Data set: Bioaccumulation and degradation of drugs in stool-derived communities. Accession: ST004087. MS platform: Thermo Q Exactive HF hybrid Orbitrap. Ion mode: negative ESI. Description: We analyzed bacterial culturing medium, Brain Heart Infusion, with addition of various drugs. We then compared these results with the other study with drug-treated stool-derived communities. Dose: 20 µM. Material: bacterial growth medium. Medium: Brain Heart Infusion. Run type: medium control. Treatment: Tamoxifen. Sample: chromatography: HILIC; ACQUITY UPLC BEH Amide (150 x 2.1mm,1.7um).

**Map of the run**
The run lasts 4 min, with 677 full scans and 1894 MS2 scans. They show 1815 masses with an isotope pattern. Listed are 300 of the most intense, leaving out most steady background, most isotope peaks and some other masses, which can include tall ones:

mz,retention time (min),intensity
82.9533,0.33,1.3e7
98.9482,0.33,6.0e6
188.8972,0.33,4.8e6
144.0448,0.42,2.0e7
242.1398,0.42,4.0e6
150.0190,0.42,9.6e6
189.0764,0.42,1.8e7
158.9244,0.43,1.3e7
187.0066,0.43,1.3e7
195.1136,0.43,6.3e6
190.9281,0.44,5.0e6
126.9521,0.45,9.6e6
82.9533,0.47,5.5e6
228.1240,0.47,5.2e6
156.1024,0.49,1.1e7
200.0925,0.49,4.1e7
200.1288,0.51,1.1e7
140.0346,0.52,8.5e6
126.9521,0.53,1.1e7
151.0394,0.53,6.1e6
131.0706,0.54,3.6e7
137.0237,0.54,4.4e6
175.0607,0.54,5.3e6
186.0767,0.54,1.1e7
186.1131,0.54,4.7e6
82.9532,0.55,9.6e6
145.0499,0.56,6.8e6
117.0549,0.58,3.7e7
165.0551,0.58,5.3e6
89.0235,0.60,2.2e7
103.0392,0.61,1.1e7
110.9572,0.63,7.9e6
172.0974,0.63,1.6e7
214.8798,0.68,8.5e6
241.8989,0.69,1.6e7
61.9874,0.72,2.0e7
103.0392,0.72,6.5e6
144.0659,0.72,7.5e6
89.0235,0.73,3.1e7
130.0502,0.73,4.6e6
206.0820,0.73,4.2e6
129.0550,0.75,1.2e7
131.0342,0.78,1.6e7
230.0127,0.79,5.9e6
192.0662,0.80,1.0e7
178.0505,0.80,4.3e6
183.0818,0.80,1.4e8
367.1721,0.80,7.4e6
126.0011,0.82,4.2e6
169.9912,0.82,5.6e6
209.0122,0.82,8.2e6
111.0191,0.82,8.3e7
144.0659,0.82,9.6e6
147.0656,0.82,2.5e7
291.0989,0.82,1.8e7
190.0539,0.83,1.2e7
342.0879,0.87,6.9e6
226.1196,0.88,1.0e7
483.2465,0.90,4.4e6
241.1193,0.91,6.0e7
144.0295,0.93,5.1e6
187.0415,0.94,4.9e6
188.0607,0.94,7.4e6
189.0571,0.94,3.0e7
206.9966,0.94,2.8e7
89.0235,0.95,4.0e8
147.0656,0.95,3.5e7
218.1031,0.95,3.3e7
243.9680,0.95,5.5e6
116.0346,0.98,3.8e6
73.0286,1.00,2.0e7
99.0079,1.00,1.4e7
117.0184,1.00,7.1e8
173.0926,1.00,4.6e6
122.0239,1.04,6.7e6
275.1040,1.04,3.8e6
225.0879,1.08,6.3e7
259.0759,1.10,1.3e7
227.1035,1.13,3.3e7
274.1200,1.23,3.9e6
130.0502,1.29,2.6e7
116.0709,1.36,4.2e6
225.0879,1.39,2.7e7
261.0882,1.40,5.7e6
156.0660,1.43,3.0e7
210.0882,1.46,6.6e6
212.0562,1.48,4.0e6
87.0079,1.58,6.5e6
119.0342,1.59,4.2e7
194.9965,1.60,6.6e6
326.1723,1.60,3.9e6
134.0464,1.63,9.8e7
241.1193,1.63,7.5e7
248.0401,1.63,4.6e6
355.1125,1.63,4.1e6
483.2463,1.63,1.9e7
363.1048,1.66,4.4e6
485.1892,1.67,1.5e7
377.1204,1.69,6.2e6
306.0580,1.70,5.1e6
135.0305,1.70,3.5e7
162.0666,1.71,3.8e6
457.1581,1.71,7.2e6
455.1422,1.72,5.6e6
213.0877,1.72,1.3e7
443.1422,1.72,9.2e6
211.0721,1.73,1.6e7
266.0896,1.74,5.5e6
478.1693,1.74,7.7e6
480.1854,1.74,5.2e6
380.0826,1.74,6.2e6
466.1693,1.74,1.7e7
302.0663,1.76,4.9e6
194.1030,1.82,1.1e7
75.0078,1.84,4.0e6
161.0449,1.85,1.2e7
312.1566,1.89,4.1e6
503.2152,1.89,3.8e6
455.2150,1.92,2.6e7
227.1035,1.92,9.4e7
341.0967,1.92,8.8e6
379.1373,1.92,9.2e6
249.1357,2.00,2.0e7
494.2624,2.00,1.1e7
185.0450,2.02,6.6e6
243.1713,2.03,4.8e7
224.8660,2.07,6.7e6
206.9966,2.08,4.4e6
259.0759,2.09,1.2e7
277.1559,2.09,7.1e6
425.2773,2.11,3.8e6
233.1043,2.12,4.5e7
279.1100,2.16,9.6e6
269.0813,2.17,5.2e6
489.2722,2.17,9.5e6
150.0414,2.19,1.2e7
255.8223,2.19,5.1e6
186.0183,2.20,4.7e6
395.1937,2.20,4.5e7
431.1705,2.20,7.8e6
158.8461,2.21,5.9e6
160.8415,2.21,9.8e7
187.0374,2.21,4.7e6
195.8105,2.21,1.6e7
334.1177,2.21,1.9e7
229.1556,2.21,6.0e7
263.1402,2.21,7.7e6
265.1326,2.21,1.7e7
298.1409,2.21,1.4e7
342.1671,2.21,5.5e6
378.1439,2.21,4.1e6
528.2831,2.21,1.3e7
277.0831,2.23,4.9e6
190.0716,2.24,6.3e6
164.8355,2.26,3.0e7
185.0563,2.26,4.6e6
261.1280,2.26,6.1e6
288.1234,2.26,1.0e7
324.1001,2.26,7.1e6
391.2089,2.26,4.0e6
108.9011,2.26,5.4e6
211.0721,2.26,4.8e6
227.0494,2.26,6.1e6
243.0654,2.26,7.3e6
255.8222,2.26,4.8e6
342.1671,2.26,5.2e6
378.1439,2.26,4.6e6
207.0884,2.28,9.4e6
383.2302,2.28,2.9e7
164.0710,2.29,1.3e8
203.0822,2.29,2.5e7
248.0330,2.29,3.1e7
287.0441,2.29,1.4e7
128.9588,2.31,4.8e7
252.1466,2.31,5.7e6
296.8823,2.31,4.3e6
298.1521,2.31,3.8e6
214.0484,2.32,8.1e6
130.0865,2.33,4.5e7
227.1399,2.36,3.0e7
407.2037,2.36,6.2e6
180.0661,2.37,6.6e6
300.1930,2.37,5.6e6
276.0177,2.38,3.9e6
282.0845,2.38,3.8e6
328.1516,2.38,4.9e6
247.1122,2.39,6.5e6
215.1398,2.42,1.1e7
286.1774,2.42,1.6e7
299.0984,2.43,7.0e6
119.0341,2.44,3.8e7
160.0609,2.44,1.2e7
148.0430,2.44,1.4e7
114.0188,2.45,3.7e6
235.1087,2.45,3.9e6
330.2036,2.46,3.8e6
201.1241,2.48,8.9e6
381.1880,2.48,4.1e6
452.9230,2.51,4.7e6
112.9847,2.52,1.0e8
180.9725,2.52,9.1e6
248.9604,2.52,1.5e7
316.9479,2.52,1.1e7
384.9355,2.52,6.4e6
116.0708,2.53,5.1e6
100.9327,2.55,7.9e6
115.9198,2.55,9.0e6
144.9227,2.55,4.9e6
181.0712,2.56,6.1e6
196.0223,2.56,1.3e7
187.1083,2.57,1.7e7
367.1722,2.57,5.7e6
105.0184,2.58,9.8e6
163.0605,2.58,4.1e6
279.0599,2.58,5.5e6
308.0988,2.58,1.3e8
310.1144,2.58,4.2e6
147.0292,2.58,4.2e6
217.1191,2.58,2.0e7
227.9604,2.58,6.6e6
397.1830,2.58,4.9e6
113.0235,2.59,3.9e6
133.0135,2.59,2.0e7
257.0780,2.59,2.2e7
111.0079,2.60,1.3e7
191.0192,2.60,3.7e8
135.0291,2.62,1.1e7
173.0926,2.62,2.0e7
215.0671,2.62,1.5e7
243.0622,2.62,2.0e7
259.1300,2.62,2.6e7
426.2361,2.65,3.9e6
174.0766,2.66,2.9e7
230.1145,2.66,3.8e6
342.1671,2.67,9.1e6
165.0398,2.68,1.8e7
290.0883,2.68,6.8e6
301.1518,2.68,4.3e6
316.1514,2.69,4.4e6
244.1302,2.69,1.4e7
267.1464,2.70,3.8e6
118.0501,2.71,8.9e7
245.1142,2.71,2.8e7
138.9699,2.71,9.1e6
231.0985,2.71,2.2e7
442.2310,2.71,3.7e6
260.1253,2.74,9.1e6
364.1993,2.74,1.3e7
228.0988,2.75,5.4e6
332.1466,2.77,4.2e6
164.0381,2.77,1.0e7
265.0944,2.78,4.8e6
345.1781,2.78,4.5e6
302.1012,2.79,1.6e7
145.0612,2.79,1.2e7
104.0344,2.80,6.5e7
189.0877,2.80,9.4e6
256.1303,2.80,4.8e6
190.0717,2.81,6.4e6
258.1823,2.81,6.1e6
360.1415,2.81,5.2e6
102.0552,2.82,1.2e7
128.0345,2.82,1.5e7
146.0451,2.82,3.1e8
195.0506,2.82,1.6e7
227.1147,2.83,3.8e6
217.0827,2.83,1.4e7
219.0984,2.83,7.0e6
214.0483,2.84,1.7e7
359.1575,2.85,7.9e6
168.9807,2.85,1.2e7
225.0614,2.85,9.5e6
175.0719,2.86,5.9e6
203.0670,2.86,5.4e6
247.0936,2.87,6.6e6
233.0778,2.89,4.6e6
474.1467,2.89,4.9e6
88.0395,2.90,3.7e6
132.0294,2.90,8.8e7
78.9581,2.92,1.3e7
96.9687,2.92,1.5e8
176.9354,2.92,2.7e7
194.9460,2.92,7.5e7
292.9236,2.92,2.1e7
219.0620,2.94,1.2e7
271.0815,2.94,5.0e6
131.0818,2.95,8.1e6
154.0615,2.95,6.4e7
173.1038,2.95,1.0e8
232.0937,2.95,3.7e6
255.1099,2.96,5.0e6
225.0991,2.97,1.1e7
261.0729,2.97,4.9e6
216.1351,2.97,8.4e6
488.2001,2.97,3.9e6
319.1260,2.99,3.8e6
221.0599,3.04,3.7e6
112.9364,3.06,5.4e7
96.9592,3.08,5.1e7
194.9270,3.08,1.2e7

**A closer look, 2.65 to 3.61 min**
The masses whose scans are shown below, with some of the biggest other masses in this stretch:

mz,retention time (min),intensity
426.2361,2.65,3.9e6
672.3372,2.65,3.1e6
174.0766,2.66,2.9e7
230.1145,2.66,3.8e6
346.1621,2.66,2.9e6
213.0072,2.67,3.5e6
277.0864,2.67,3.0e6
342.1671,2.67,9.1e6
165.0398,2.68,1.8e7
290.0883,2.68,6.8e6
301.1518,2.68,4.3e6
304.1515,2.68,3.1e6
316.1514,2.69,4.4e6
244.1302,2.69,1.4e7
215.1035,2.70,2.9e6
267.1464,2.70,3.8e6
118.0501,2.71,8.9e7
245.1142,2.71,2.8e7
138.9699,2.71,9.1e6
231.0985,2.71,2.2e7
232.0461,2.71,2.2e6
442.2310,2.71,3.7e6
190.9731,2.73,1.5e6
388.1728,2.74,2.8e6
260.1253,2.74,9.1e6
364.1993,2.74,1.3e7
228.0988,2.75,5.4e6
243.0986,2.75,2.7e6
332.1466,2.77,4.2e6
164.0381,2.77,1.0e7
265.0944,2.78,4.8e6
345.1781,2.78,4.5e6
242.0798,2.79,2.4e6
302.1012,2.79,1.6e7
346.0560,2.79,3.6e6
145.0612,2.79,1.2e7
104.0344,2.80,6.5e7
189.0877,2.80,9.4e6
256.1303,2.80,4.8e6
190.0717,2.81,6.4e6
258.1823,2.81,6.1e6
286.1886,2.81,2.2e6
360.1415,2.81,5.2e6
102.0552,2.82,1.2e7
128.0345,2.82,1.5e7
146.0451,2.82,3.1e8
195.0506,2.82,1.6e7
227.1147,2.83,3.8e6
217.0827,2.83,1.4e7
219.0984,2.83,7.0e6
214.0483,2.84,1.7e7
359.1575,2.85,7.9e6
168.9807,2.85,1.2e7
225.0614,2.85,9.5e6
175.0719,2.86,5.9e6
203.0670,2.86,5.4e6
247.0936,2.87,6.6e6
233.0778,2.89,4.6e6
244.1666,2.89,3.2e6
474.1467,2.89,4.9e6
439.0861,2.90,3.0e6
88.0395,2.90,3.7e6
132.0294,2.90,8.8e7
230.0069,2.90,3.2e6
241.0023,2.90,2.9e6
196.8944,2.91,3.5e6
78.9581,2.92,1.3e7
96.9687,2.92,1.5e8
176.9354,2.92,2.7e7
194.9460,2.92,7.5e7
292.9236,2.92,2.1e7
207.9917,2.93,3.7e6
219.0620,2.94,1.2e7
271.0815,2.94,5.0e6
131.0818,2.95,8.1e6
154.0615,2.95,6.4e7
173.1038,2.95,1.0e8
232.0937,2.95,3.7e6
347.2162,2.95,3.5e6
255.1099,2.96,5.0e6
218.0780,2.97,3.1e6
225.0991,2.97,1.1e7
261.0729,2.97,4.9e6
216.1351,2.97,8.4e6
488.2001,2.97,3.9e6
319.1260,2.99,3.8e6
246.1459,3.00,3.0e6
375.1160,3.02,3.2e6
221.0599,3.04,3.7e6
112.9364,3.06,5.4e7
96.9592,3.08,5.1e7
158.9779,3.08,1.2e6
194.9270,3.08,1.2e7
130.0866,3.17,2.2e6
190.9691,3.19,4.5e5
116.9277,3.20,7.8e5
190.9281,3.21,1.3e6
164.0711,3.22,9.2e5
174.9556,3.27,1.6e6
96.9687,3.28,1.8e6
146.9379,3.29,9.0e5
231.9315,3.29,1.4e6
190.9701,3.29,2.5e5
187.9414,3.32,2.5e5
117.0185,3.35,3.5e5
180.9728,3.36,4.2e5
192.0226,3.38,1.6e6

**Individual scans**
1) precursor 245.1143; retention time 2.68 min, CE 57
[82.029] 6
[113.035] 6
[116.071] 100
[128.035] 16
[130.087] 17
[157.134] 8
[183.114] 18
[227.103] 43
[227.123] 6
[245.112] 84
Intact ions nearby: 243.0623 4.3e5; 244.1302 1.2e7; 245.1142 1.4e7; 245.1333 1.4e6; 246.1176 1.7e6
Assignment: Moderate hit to Val-Glu, CC(C)C(N)C(=O)NC(CCC(=O)O)C(=O)O; C10H18N2O5 as [M-H]-. The formula is firmer than the structure.
Annotated peaks: m/z 116.071 C5H10NO2- (C5H7NO3 lost) | m/z 128.035 C5H6NO3- (C5H11NO2 lost) | m/z 157.134 C8H17N2O- (C2O4 lost) | m/z 183.114 C9H15N2O2- (CH2O3 lost) | m/z 227.103 C10H15N2O4- (H2O lost) | m/z 245.112 C10H17N2O5- precursor

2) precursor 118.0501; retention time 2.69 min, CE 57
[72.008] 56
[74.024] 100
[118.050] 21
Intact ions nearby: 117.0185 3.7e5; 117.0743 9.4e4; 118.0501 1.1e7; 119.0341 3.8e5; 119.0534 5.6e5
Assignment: [M-H]- of C4H9NO3: threonine, CC(O)C(N)C(=O)O.
Ranked candidates for C4H9NO3 [M-H]-: threonine, CC(O)C(N)C(=O)O (93%) | something else (7%)
Annotated peaks: m/z 72.008 C2H2NO2- (C2H6O lost) | m/z 74.024 C2H4NO2- glycinate | m/z 118.050 C4H8NO3- precursor

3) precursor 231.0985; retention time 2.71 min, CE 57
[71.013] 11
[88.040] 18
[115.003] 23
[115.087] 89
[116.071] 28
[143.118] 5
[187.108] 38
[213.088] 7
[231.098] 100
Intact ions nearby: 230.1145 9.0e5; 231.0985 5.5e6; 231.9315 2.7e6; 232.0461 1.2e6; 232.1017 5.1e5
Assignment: Ion formula C9H15N2O5-; adduct and structure open.
Annotated peaks: m/z 71.013 C3H3O2- (C6H12N2O3 lost) | m/z 88.040 C3H6NO2- (C6H9NO3 lost) | m/z 115.003 C4H3O4- (C5H12N2O lost) | m/z 115.087 C5H11N2O- (C4H4O4 lost) | m/z 116.071 C5H10NO2- (C4H5NO3 lost) | m/z 143.118 C7H15N2O- (C2O4 lost) | m/z 187.108 C8H15N2O3- (CO2 lost) | m/z 213.088 C9H13N2O4- (H2O lost) | m/z 231.098 C9H15N2O5- precursor

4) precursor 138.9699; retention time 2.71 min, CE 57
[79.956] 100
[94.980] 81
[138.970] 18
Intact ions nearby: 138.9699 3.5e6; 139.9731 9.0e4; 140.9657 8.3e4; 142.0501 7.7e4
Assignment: Likely Sulfoacetic acid, O=C(O)CS(=O)(=O)O (C2H4O5S, [M-H]-).
Ranked candidates for C2H4O5S [M-H]-: Sulfoacetic acid, O=C(O)CS(=O)(=O)O (80%) | something else (20%)
Annotated peaks: m/z 94.980 CH3O3S- (CO2 lost) | m/z 138.970 C2H3O5S- precursor

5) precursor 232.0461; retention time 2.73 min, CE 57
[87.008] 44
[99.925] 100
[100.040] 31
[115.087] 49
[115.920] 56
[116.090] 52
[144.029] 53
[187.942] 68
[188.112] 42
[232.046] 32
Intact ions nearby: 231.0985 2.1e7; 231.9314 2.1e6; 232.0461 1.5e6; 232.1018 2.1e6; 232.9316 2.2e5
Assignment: Ion formula C8H10NO7-; adduct and structure open. Much of the strong signal is not assigned to this ion. The spectrum may be mixed.

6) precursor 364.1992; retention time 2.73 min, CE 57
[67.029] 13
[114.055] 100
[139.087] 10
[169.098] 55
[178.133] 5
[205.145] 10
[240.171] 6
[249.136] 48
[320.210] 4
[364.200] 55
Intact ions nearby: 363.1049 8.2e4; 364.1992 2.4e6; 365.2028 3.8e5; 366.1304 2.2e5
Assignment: Ion formula C17H26N5O4-; adduct and structure open.
Annotated peaks: m/z 67.029 C3H3N2- | m/z 114.055 C5H8NO2- | m/z 139.087 C7H11N2O- | m/z 169.098 C8H13N2O2- (C9H13N3O2 lost) | m/z 178.133 C10H16N3- (C7H10N2O4 lost) | m/z 240.171 C12H22N3O2- (C5H4N2O2 lost) | m/z 249.136 C12H17N4O2- (C5H9NO2 lost) | m/z 320.210 C16H26N5O2- (CO2 lost) | m/z 364.200 C17H26N5O4- precursor

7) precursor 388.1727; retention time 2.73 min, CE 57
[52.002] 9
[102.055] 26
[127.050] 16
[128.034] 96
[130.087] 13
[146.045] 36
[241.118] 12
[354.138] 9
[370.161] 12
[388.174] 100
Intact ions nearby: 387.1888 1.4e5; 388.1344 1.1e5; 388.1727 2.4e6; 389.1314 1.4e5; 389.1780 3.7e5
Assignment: Ion formula C16H26N3O8-; adduct and structure open.
Annotated peaks: m/z 102.055 C4H8NO2- | m/z 127.050 C5H7N2O2- | m/z 128.034 C5H6NO3- | m/z 130.087 C6H12NO2- | m/z 146.045 C5H8NO4- | m/z 241.118 C11H17N2O4- (C5H9NO4 lost) | m/z 370.161 C16H24N3O7- (H2O lost) | m/z 388.174 C16H26N3O8- precursor

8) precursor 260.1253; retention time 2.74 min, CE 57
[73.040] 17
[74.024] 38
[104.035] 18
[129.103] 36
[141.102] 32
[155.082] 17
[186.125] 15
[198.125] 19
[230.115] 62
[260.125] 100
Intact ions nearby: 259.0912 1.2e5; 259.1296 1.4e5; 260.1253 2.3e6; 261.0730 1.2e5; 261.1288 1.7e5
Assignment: Level 4: C10H18N3O5-.
Annotated peaks: m/z 73.040 C2H5N2O- (C8H13NO4 lost) | m/z 74.024 C2H4NO2- (C8H14N2O3 lost) | m/z 104.035 C3H6NO3- (C7H12N2O2 lost) | m/z 129.103 C6H13N2O- (C4H5NO4 lost) | m/z 141.102 C7H13N2O- (C3H5NO4 lost) | m/z 155.082 C7H11N2O2- (C3H7NO3 lost) | m/z 198.125 C9H16N3O2- (CH2O3 lost) | m/z 230.115 C9H16N3O4- (CH2O lost) | m/z 260.125 C10H18N3O5- precursor

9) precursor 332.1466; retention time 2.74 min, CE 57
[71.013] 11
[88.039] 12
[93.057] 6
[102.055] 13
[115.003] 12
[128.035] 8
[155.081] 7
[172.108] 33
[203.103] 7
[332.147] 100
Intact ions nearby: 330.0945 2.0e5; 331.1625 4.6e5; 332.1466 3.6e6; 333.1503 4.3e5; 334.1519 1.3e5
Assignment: Ion formula C13H22N3O7-; adduct and structure open.
Annotated peaks: m/z 71.013 C3H3O2- | m/z 88.039 C3H6NO2- | m/z 102.055 C4H8NO2- | m/z 115.003 C4H3O4- | m/z 128.035 C5H6NO3- | m/z 155.081 C7H11N2O2- (C6H11NO5 lost) | m/z 172.108 C7H14N3O2- (C6H8O5 lost) | m/z 203.103 C8H15N2O4- (C5H7NO3 lost) | m/z 332.147 C13H22N3O7- precursor

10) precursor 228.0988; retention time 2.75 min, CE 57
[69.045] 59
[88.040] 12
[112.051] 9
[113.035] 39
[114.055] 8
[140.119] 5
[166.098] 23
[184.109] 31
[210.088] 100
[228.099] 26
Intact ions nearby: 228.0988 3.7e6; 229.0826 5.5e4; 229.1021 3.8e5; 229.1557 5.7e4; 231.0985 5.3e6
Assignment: Ion C9H14N3O4-, likely [M-H]- of C9H15N3O4; structure open.
Annotated peaks: m/z 69.045 C3H5N2- (C6H9NO4 lost) | m/z 88.040 C3H6NO2- (C6H8N2O2 lost) | m/z 112.051 C4H6N3O- (C5H8O3 lost) | m/z 113.035 C4H5N2O2- (C5H9NO2 lost) | m/z 114.055 C5H8NO2- (C4H6N2O2 lost) | m/z 140.119 C7H14N3- (C2O4 lost) | m/z 166.098 C8H12N3O- (CH2O3 lost) | m/z 184.109 C8H14N3O2- (CO2 lost) | m/z 210.088 C9H12N3O3- (H2O lost) | m/z 228.099 C9H14N3O4- precursor

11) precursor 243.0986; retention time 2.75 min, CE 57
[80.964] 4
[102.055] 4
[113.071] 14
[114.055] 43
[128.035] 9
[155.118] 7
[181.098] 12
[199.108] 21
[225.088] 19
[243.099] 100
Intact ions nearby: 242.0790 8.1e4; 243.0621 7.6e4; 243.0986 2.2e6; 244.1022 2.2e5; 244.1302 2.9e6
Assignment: Tentatively Prolylglutamic acid, O=C(O)CCC(NC(=O)C1CCCN1)C(=O)O or a related isomer (C10H16N2O5, [M-H]-). Likely class: Carboxylic acids and derivatives.
Annotated peaks: m/z 102.055 C4H8NO2- (C6H7NO3 lost) | m/z 113.071 C5H9N2O- (C5H6O4 lost) | m/z 114.055 C5H8NO2- (C5H7NO3 lost) | m/z 128.035 C5H6NO3- (C5H9NO2 lost) | m/z 155.118 C8H15N2O- (C2O4 lost) | m/z 181.098 C9H13N2O2- (CH2O3 lost) | m/z 199.108 C9H15N2O3- (CO2 lost) | m/z 225.088 C10H13N2O4- (H2O lost) | m/z 243.099 C10H15N2O5- precursor

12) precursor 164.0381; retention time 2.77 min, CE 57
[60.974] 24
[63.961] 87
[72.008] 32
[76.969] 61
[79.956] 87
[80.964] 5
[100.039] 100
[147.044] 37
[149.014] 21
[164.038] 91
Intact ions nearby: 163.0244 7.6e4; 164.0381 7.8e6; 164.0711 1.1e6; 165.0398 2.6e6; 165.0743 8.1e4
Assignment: Methionine sulfoxide, C5H11NO3S, [M-H]-, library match (level 2). SMILES O=C(O)C(N)CCS(C)=O.
Annotated peaks: m/z 60.974 CHOS- (C4H9NO2 lost) | m/z 72.008 C2H2NO2- (C3H8OS lost) | m/z 76.969 CHO2S- (C4H9NO lost) | m/z 80.964 HO3S- (C5H9N lost) | m/z 100.039 C4H6NO2- (CH4OS lost) | m/z 164.038 C5H10NO3S- precursor

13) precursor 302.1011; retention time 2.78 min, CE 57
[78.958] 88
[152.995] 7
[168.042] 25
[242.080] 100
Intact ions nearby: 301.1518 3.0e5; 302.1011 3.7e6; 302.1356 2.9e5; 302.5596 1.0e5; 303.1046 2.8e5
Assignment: Ion formula C9H21NO8P-; adduct and structure open.
Ranked candidates: Glycero-3-phosphocholine, C[N+](C)(C)CCOP(=O)([O-])OCC(O)CO as [M+HCOO]- (28%) | CN(C)CCOP(=O)(O)OCC(O)CO as [M+CH3COO]- (9%) | beta-glycerylphosphocholine, C[N+](C)(C)CCOP(=O)([O-])OC(CO)CO as [M+HCOO]- (5%) | something else (58%)
Annotated peaks: m/z 78.958 O3P- | m/z 152.995 C3H6O5P- (C6H15NO3 lost) | m/z 168.042 C4H11NO4P- (C5H10O4 lost) | m/z 242.080 C7H17NO6P- (C2H4O2 lost)

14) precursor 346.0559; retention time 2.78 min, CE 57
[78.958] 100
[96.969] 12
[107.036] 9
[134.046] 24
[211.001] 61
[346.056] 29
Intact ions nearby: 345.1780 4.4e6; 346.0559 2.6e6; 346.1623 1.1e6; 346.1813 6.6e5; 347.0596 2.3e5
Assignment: Neutral formula C10H14N5O7P ([M-H]-); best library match 3'-AMP, SMILES Nc1ncnc2c1ncn2C1OC(CO)C(OP(=O)(O)O)C1O.
Annotated peaks: m/z 78.958 O3P- metaphosphate | m/z 96.969 H2O4P- dihydrogen phosphate | m/z 346.056 C10H13N5O7P- precursor

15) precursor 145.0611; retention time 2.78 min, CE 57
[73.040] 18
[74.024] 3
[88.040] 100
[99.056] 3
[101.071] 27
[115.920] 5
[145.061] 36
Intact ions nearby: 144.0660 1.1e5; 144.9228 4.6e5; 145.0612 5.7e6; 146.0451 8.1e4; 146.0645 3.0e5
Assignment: Ion formula C5H9N2O3-; adduct and structure open. Possibly formed in the source.
Annotated peaks: m/z 73.040 C2H5N2O- (C3H4O2 lost) | m/z 88.040 C3H6NO2- (C2H3NO lost) | m/z 101.071 C4H9N2O- (CO2 lost) | m/z 145.061 C5H9N2O3- precursor

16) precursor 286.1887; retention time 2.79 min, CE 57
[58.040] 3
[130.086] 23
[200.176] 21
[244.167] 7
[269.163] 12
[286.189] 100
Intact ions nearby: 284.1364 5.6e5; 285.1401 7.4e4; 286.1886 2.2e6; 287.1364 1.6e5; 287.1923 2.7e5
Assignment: Ion C12H24N5O3-, likely [M-H]- of C12H25N5O3; structure open.
Ranked candidates for C12H25N5O3 [M-H]-: Arginylleucine, CC(C)CC(NC(=O)C(N)CCCNC(=N)N)C(=O)O (28%) | CCC(C)C(NC(=O)C(N)CCCN=C(N)N)C(=O)O (14%) | something else (58%)
Annotated peaks: m/z 130.086 C6H12NO2- (C6H12N4O lost) | m/z 200.176 C10H22N3O- (C2H2N2O2 lost) | m/z 244.167 C11H22N3O3- (CH2N2 lost) | m/z 286.189 C12H24N5O3- precursor

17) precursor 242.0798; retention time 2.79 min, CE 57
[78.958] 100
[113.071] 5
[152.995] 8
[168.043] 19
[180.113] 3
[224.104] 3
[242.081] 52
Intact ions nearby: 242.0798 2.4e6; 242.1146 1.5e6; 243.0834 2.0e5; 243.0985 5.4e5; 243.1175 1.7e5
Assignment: Appears at about the same time as scan 13, whose fragments include this mass, so it may be a piece broken off in the ion source. Going by this scan only: Ion formula C7H17NO6P-; adduct and structure open.
Annotated peaks: m/z 78.958 O3P- (C7H17NO3 lost) | m/z 152.995 C3H6O5P- (C4H11NO lost) | m/z 168.043 C4H11NO4P- (C3H6O2 lost) | m/z 242.081 C7H17NO6P- precursor

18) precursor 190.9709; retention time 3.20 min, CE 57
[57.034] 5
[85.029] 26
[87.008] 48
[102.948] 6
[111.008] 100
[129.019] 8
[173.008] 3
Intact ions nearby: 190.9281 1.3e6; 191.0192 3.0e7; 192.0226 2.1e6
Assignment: Unknown. The spectrum may be mixed.

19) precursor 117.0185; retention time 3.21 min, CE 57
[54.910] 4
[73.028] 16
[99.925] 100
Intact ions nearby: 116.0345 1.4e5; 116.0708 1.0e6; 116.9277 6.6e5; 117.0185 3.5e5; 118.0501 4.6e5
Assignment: Ion formula probably C4H5O4-. The spectrum may be mixed.

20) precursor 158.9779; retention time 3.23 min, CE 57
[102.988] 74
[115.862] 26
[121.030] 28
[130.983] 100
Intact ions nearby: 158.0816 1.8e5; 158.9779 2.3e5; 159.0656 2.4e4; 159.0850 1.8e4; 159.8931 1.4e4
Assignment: Likely magnesium adduct ion: MgC3H3O6-. This scan alone may not settle the call.

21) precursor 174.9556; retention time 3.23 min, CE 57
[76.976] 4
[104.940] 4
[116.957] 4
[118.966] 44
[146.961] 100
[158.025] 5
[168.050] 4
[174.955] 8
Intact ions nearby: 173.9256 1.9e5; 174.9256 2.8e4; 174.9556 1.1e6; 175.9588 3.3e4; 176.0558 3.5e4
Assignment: Reads as inorganic or metal-containing ion. This scan alone may not settle the call.

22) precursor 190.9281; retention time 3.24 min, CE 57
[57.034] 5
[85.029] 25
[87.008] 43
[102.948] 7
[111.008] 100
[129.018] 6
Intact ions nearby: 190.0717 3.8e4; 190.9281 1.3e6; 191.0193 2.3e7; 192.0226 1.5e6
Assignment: Reads as inorganic or metal-containing ion. This scan alone may not settle the call. The spectrum may be mixed.

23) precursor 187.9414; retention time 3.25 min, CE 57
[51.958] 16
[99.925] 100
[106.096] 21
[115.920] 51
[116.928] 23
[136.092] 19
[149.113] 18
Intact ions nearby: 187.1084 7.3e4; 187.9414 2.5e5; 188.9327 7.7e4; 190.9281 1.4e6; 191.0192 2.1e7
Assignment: Reads as inorganic or metal-containing ion.

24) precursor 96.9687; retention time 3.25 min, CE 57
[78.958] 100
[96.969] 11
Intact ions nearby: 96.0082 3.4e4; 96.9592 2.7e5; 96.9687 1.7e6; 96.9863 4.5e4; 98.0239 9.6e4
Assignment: Ion formula probably CH2ClO3-. This scan alone may not settle the call.
Annotated peaks: m/z 78.958 CClO2- (H2O lost) | m/z 96.969 CH2ClO3- precursor

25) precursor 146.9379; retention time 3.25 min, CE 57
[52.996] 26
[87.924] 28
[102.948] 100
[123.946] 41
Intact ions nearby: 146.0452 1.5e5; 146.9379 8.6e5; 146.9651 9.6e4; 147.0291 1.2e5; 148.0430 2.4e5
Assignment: Likely iron adduct ion: FeC2H3O4-.

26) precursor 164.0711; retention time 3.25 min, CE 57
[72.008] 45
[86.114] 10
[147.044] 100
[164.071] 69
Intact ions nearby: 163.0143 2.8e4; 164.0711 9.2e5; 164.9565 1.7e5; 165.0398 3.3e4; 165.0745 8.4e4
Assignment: Ion C9H10NO2-, likely [M-H]- of C9H11NO2; structure open.
Ranked candidates for C9H11NO2 [M-H]-: Phenylalanine, NC(Cc1ccccc1)C(=O)O (36%) | something else (64%)
Annotated peaks: m/z 72.008 C2H2NO2- (C7H8 lost) | m/z 147.044 C9H7O2- (NH3 lost) | m/z 164.071 C9H10NO2- precursor

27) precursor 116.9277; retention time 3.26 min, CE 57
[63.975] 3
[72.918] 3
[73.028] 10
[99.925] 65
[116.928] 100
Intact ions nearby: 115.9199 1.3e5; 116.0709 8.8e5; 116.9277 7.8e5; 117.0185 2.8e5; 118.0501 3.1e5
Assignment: Reads as inorganic or metal-containing ion.

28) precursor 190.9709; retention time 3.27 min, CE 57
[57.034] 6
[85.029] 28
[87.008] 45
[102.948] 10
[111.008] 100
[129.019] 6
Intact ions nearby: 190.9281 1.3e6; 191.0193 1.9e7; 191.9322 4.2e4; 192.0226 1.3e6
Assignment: Unassigned. The spectrum may be mixed.

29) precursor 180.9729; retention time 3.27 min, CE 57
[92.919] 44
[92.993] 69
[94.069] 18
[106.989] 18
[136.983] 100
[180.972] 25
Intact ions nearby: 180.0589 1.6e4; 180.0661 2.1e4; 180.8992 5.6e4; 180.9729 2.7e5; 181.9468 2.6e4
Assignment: Reads as inorganic or metal-containing ion. This scan alone may not settle the call.

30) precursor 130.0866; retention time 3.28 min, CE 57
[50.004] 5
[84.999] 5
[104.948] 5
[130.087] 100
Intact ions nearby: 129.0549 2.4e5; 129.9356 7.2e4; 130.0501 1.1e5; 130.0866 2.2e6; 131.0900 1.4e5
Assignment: Ion formula probably C6H12NO2-.

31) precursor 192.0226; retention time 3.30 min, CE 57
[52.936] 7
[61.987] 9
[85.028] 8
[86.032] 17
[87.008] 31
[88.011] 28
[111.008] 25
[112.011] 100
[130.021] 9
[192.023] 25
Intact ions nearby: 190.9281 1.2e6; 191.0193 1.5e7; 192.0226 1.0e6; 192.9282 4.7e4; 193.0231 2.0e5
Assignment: Ion formula probably C6H7O7-. The selected precursor is its M+1 isotope peak.

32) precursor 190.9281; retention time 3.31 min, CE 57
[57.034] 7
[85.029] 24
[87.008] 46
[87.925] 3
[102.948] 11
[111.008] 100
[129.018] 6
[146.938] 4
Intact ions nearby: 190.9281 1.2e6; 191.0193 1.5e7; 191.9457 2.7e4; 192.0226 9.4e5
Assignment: Reads as inorganic or metal-containing ion. This scan alone may not settle the call. The spectrum may be mixed.

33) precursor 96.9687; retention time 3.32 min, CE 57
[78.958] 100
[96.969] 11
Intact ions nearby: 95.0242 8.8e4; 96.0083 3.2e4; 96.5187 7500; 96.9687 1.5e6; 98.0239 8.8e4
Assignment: Ion formula probably CH2ClO3-. This scan alone may not settle the call.
Annotated peaks: m/z 78.958 CClO2- (H2O lost) | m/z 96.969 CH2ClO3- precursor

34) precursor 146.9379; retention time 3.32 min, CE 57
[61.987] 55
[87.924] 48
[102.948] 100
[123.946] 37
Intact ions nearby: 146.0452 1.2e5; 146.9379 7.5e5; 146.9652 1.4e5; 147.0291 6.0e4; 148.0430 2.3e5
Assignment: Reads as inorganic or metal-containing ion.

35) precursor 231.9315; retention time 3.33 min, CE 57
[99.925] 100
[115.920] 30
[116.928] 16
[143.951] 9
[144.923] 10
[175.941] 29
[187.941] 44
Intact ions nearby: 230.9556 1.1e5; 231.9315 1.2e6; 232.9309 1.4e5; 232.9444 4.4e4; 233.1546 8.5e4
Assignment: Reads as inorganic or metal-containing ion.

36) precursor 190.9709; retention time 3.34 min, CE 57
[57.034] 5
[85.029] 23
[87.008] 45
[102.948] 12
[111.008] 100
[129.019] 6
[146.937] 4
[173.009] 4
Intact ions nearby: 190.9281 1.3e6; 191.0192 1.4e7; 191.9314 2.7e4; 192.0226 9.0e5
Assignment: No annotation. The spectrum may be mixed.

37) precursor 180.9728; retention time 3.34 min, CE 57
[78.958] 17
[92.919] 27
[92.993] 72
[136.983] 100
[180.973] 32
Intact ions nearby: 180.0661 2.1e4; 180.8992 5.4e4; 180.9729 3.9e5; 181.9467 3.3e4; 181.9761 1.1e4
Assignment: Reads as inorganic or metal-containing ion.

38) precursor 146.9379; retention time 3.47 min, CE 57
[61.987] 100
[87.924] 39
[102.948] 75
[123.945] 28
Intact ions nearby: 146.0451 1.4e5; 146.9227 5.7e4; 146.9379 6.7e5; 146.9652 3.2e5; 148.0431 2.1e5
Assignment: Reads as inorganic or metal-containing ion.

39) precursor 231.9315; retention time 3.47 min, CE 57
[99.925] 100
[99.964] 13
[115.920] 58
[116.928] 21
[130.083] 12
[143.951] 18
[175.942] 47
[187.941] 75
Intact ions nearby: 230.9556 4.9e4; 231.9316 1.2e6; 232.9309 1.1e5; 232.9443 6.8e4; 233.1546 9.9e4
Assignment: Reads as inorganic or metal-containing ion.

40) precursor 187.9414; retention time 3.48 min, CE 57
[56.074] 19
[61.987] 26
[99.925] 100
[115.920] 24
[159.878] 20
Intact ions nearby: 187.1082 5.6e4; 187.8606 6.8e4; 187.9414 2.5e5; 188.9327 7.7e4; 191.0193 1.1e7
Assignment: Reads as inorganic or metal-containing ion.

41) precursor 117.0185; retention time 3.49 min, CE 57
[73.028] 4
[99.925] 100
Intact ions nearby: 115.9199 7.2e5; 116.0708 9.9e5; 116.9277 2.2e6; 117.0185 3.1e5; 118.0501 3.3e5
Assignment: Ion formula C4H5O4-; adduct and structure open. The spectrum may be mixed.

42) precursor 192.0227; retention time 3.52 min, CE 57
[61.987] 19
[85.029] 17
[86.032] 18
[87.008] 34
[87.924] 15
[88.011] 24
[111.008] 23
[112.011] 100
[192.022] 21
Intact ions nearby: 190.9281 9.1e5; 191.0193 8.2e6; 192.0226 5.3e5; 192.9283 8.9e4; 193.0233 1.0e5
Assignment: Ion formula C6H7O7-; adduct and structure open. The selected precursor is its M+1 isotope peak.

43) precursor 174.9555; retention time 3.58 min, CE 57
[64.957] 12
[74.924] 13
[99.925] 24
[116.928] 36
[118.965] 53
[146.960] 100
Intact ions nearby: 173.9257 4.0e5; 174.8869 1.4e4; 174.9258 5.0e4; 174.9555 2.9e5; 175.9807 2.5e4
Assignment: Reads as inorganic or metal-containing ion.

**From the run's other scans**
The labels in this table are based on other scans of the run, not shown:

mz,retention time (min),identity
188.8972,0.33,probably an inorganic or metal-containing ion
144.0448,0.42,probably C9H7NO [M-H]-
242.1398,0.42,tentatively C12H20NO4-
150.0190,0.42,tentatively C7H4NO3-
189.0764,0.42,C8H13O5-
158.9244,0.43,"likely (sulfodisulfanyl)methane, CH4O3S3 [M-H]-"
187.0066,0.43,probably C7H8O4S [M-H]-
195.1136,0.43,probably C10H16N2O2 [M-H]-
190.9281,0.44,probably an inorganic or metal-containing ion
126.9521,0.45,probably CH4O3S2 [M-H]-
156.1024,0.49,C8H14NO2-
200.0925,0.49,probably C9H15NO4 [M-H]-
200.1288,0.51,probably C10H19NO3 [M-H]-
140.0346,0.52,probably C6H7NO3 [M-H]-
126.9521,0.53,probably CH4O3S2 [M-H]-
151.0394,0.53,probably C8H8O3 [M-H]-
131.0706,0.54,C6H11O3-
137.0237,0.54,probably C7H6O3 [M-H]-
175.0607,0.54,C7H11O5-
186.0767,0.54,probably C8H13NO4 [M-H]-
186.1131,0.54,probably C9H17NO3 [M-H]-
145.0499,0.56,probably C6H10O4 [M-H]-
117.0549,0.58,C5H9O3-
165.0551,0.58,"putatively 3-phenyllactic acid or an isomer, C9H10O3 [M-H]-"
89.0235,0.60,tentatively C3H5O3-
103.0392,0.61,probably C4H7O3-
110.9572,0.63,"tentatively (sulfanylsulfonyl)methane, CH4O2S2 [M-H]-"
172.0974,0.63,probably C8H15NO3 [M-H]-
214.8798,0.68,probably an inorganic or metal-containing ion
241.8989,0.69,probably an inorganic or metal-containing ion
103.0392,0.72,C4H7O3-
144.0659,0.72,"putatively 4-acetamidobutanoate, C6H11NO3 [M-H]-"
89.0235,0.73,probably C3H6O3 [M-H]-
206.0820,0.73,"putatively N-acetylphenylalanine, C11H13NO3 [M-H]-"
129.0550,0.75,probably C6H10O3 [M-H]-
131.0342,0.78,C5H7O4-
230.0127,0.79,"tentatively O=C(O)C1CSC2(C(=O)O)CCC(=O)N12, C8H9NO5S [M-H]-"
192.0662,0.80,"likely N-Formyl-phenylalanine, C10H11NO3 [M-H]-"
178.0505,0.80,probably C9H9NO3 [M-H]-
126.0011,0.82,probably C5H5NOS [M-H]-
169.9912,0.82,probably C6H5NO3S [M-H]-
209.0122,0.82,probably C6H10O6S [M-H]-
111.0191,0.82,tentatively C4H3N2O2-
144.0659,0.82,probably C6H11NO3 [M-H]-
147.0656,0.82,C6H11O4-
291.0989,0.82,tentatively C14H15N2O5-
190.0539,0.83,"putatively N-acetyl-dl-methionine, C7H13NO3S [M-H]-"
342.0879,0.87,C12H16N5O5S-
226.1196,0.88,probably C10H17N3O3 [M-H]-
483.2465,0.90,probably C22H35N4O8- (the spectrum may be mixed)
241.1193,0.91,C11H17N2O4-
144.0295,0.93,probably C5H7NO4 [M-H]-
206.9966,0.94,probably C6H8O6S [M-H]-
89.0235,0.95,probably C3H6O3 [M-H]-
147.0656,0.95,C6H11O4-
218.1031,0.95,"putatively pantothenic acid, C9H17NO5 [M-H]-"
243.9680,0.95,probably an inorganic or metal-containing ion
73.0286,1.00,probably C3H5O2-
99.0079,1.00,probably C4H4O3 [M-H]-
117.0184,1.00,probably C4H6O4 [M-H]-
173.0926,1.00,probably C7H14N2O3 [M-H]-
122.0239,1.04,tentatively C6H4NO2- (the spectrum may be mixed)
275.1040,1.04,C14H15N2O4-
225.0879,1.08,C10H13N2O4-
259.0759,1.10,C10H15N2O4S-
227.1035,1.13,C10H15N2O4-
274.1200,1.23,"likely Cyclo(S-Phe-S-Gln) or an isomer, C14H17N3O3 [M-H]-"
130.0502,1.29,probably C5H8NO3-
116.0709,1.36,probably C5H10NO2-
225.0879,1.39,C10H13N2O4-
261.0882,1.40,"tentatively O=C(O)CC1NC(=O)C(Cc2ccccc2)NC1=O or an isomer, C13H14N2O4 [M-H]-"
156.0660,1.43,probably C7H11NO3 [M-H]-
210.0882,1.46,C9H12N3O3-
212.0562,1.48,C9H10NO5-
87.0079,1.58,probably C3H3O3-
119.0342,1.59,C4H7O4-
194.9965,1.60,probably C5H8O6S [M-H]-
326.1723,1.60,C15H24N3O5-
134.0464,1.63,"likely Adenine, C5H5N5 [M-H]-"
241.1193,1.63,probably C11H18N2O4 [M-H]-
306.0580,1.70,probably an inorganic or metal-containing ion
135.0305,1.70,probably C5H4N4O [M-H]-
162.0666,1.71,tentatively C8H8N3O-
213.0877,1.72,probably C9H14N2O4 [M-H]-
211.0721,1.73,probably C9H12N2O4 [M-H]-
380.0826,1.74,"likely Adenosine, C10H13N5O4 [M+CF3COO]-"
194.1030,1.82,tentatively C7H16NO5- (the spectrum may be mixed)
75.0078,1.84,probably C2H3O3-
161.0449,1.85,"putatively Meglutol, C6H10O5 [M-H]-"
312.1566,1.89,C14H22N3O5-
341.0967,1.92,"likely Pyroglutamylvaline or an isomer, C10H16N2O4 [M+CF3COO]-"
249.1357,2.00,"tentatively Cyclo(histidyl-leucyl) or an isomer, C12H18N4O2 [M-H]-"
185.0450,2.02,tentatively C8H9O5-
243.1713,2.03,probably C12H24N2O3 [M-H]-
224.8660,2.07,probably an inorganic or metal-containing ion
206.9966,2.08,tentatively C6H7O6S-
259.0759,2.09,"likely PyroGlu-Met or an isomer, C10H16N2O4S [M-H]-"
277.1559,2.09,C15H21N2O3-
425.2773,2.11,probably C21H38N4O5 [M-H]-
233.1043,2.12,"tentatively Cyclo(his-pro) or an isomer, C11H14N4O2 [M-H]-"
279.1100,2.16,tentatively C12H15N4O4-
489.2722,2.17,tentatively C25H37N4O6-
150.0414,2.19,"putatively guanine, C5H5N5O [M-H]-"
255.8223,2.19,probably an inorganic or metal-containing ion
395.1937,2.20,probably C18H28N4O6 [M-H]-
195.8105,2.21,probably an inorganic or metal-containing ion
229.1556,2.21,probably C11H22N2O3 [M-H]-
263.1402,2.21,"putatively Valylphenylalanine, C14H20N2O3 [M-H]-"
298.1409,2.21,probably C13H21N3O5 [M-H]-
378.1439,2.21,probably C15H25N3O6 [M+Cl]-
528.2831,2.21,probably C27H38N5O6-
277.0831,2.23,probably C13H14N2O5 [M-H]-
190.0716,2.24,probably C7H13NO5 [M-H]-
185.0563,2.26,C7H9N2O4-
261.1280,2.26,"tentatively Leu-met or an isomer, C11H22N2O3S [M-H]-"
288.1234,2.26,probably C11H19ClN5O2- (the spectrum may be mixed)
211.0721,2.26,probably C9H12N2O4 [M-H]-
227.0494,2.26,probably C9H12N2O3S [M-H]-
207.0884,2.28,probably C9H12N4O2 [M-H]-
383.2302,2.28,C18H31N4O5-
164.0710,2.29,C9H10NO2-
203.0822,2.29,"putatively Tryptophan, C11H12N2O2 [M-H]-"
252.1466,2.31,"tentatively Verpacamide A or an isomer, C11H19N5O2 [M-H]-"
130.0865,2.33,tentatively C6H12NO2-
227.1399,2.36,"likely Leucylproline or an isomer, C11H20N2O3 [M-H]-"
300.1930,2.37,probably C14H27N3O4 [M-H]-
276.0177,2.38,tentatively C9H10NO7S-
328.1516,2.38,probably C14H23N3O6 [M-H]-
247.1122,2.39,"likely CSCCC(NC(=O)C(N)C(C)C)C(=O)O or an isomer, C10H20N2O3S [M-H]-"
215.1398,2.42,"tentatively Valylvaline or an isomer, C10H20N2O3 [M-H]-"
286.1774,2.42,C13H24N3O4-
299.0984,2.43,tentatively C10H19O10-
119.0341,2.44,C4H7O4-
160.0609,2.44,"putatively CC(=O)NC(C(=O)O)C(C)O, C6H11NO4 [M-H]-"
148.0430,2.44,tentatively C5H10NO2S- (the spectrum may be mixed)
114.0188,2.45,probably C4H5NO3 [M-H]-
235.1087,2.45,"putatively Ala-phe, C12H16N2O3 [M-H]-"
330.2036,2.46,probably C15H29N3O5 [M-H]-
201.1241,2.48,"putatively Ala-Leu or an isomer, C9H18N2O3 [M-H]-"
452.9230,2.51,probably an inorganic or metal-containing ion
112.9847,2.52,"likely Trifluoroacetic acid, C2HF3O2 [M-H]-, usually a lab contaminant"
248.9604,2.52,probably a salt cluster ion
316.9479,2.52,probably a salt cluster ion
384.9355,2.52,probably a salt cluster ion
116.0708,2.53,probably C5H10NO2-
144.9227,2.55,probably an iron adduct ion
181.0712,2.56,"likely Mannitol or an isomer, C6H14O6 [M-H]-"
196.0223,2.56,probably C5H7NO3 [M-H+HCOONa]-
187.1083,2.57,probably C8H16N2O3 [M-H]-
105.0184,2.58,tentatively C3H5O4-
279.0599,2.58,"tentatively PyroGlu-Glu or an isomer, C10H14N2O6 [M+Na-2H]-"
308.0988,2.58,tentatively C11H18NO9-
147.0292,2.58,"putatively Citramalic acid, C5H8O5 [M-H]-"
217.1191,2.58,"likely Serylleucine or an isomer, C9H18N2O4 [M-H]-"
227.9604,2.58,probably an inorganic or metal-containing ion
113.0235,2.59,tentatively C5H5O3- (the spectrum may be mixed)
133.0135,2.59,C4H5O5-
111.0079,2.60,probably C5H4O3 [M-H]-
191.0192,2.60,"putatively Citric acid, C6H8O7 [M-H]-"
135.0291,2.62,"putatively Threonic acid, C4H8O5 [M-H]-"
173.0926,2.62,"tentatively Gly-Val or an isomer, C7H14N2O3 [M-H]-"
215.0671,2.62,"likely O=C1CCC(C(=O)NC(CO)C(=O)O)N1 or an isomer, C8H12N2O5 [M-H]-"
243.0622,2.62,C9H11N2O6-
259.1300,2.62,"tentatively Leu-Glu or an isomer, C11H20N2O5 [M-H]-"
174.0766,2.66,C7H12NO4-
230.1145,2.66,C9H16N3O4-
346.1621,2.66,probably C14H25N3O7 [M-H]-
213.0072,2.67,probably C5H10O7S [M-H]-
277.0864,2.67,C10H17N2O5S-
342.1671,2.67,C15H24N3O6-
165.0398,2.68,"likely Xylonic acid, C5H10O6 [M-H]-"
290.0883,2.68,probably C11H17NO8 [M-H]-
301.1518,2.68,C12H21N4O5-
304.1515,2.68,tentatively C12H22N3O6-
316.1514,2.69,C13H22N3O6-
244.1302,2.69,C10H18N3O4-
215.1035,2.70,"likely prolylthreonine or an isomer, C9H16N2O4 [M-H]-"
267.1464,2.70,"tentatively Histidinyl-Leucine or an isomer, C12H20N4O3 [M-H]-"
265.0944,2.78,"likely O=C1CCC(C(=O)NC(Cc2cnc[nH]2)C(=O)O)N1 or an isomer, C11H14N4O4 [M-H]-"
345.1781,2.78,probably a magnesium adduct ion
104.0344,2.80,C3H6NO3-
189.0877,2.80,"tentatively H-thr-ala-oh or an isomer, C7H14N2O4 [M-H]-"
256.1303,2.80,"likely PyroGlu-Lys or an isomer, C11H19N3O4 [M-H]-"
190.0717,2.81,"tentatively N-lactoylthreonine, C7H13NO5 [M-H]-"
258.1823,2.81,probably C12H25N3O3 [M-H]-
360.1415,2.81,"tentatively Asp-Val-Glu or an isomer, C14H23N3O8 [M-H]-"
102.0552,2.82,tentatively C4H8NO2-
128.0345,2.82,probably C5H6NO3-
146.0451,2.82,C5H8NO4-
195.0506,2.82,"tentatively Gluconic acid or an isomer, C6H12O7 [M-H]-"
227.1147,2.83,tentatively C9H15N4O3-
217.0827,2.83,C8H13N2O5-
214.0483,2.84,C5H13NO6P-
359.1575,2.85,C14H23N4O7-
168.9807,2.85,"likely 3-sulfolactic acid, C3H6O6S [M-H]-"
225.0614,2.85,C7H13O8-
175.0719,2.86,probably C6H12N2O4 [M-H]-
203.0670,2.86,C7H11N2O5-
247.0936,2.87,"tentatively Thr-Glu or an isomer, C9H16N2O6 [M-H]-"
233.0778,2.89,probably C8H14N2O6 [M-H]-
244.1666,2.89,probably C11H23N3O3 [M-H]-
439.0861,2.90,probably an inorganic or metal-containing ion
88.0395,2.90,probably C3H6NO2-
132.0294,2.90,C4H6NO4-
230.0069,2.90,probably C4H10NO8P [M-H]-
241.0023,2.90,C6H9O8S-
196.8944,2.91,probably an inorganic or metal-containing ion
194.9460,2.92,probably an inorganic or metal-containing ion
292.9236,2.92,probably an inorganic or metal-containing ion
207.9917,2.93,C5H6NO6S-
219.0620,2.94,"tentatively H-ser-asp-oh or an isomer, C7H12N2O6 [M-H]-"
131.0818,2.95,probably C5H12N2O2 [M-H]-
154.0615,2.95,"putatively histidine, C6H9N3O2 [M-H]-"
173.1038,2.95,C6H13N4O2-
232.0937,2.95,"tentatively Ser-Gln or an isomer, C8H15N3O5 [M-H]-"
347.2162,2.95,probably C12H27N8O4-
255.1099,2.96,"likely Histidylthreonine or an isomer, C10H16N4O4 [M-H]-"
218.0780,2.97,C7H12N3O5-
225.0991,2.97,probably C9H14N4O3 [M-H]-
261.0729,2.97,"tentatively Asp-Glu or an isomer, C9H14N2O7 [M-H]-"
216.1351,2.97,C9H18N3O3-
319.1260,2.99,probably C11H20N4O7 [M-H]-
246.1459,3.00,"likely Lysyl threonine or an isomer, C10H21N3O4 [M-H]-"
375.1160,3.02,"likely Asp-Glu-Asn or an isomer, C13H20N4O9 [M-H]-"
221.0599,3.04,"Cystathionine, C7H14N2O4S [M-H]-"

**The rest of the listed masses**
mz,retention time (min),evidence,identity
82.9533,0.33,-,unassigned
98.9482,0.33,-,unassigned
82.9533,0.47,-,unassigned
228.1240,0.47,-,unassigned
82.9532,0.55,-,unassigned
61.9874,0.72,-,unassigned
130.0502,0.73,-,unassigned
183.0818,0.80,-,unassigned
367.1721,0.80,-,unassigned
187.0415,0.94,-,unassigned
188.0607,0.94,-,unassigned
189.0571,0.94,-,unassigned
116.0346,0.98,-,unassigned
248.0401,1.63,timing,probably [M+CF3COO]- of the molecule that gives 134.0464 (likely Adenine)
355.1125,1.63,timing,probably [M+CF3COO]- of the molecule that gives 241.1193 (C11H18N2O4)
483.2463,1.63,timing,probably [2M-H]- of the molecule that gives 241.1193 (C11H18N2O4)
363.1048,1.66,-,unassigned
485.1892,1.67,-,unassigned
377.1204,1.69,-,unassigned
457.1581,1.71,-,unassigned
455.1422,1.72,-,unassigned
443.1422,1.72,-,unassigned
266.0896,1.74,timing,probably [M-H]- of the molecule that gives 380.0826 (likely Adenosine)
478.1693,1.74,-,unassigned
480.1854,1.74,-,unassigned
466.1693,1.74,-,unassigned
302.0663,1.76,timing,probably [M+Cl]- of the molecule that gives 380.0826 (likely Adenosine)
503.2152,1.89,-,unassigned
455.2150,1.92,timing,probably [2M-H]- of the molecule that gives 341.0967 (likely Pyroglutamylvaline or an isomer)
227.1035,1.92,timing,probably [M-H]- of the molecule that gives 341.0967 (likely Pyroglutamylvaline or an isomer)
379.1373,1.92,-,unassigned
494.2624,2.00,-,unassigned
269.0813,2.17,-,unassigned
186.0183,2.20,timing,probably [M+Cl]- of the molecule that gives 150.0414 (putatively guanine)
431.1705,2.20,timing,probably [M+Cl]- of the molecule that gives 395.1937 (C18H28N4O6)
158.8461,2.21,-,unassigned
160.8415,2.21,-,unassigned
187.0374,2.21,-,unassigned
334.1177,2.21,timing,probably [M+Cl]- of the molecule that gives 298.1409 (C13H21N3O5)
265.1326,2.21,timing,probably [M+Cl]- of the molecule that gives 229.1556 (C11H22N2O3)
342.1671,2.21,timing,probably [M-H]- of the molecule that gives 378.1439 (C15H25N3O6)
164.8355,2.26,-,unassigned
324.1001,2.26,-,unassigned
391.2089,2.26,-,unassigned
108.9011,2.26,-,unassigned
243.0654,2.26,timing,probably [M+Cl]- of the molecule that gives 207.0884 (C9H12N4O2)
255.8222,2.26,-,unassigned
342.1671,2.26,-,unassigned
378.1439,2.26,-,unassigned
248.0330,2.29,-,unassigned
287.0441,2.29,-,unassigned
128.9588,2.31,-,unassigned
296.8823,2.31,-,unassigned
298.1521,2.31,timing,probably [M+HCOO]- of the molecule that gives 252.1466 (tentatively Verpacamide A or an isomer)
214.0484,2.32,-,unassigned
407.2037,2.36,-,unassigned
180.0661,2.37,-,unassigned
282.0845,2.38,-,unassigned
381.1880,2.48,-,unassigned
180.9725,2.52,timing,"probably [M-H+HCOONa]- of the molecule that gives 112.9847 (likely Trifluoroacetic acid), usually a lab contaminant"
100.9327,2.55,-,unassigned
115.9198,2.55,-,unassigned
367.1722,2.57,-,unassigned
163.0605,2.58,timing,probably [M-H-H2O]- of the molecule that gives 181.0712 (likely Mannitol or an isomer)
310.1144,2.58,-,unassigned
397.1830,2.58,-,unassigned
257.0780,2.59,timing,probably [M-H]- of the molecule that gives 279.0599 (tentatively PyroGlu-Glu or an isomer)
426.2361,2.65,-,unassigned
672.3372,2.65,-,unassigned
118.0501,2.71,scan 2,"threonine, C4H9NO3 [M-H]-"
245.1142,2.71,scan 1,"tentatively Val-Glu or an isomer, C10H18N2O5 [M-H]-"
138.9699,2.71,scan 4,"likely Sulfoacetic acid, C2H4O5S [M-H]-"
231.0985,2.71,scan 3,C9H15N2O5-
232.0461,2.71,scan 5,probably C8H10NO7- (the spectrum may be mixed)
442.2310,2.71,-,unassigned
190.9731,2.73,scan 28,unassigned
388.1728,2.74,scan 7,C16H26N3O8-
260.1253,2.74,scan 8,C10H18N3O5-
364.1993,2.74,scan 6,C17H26N5O4-
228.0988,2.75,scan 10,probably C9H15N3O4 [M-H]-
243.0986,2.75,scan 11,"tentatively Prolylglutamic acid or an isomer, C10H16N2O5 [M-H]-"
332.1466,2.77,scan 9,C13H22N3O7-
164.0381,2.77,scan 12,"putatively Methionine sulfoxide, C5H11NO3S [M-H]-"
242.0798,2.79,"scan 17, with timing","C7H17NO6P-, probably an in-source fragment of the molecule that gives 302.1012 (C9H21NO8P-)"
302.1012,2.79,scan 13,C9H21NO8P-
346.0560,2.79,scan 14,"putatively 3'-AMP, C10H14N5O7P [M-H]-"
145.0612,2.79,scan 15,C5H9N2O3-
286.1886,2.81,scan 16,probably C12H25N5O3 [M-H]-
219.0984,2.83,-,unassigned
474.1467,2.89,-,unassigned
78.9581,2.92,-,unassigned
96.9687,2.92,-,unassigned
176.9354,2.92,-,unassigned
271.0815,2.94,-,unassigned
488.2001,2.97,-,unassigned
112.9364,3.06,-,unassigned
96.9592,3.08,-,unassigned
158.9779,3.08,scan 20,probably a magnesium adduct ion
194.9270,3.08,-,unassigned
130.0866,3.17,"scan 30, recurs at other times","tentatively C6H12NO2- (perhaps background, or a peak's tail)"
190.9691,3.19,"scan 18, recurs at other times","unassigned (perhaps background, or a peak's tail)"
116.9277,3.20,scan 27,probably an inorganic or metal-containing ion
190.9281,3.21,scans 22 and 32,probably an inorganic or metal-containing ion
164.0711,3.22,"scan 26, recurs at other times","probably C9H11NO2 [M-H]- (perhaps background, or a peak's tail)"
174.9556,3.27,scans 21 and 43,probably an inorganic or metal-containing ion
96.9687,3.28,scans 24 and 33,tentatively CH2ClO3-
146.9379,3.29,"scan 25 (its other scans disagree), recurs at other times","probably an iron adduct ion (perhaps background, or a peak's tail)"
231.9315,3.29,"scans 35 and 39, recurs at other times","probably an inorganic or metal-containing ion (perhaps background, or a peak's tail)"
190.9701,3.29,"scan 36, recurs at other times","unassigned (perhaps background, or a peak's tail)"
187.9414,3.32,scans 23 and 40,probably an inorganic or metal-containing ion
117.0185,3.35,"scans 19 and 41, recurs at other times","tentatively C4H5O4- (the spectrum may be mixed) (perhaps background, or a peak's tail)"
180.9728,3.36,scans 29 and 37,probably an inorganic or metal-containing ion
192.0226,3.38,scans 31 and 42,perhaps an isotope peak of C6H7O7-

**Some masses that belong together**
- At 1.63 min, 2 masses probably come from one molecule, likely Adenine (C5H5N5): 134.0464 [M-H]- and 248.0401 [M+CF3COO]-.
- At 1.63 min, 3 masses probably come from one molecule, C11H18N2O4: 241.1193 [M-H]-, 355.1125 [M+CF3COO]- and 483.2463 [2M-H]-.
- At 1.74 min, 3 masses probably come from one molecule, likely Adenosine (C10H13N5O4): 380.0826 [M+CF3COO]-, 266.0896 [M-H]- and 302.0663 [M+Cl]-.
- At 1.92 min, 3 masses probably come from one molecule, likely Pyroglutamylvaline or an isomer (C10H16N2O4): 341.0967 [M+CF3COO]-, 227.1035 [M-H]- and 455.2150 [2M-H]-.
- At 2.19 min, 2 masses probably come from one molecule, putatively guanine (C5H5N5O): 150.0414 [M-H]- and 186.0183 [M+Cl]-.
- At 2.20 min, 2 masses probably come from one molecule, C18H28N4O6: 395.1937 [M-H]- and 431.1705 [M+Cl]-.
- At 2.21 min, 2 masses probably come from one molecule, C11H22N2O3: 229.1556 [M-H]- and 265.1326 [M+Cl]-.
- At 2.21 min, 2 masses probably come from one molecule, C13H21N3O5: 298.1409 [M-H]- and 334.1177 [M+Cl]-.
- At 2.21 min, 2 masses probably come from one molecule, C15H25N3O6: 378.1439 [M+Cl]- and 342.1671 [M-H]-.
- At 2.28 min, 2 masses probably come from one molecule, C9H12N4O2: 207.0884 [M-H]- and 243.0654 [M+Cl]-.
- At 2.31 min, 2 masses probably come from one molecule, tentatively Verpacamide A or an isomer (C11H19N5O2): 252.1466 [M-H]- and 298.1521 [M+HCOO]-.
- At 2.52 min, 2 masses probably come from one molecule, likely Trifluoroacetic acid (C2HF3O2), usually a lab contaminant: 112.9847 [M-H]- and 180.9725 [M-H+HCOONa]-.
- At 2.56 min, 2 masses probably come from one molecule, likely Mannitol or an isomer (C6H14O6): 181.0712 [M-H]- and 163.0605 [M-H-H2O]-.
- At 2.58 min, 2 masses probably come from one molecule, tentatively PyroGlu-Glu or an isomer (C10H14N2O6): 279.0599 [M+Na-2H]- and 257.0780 [M-H]-.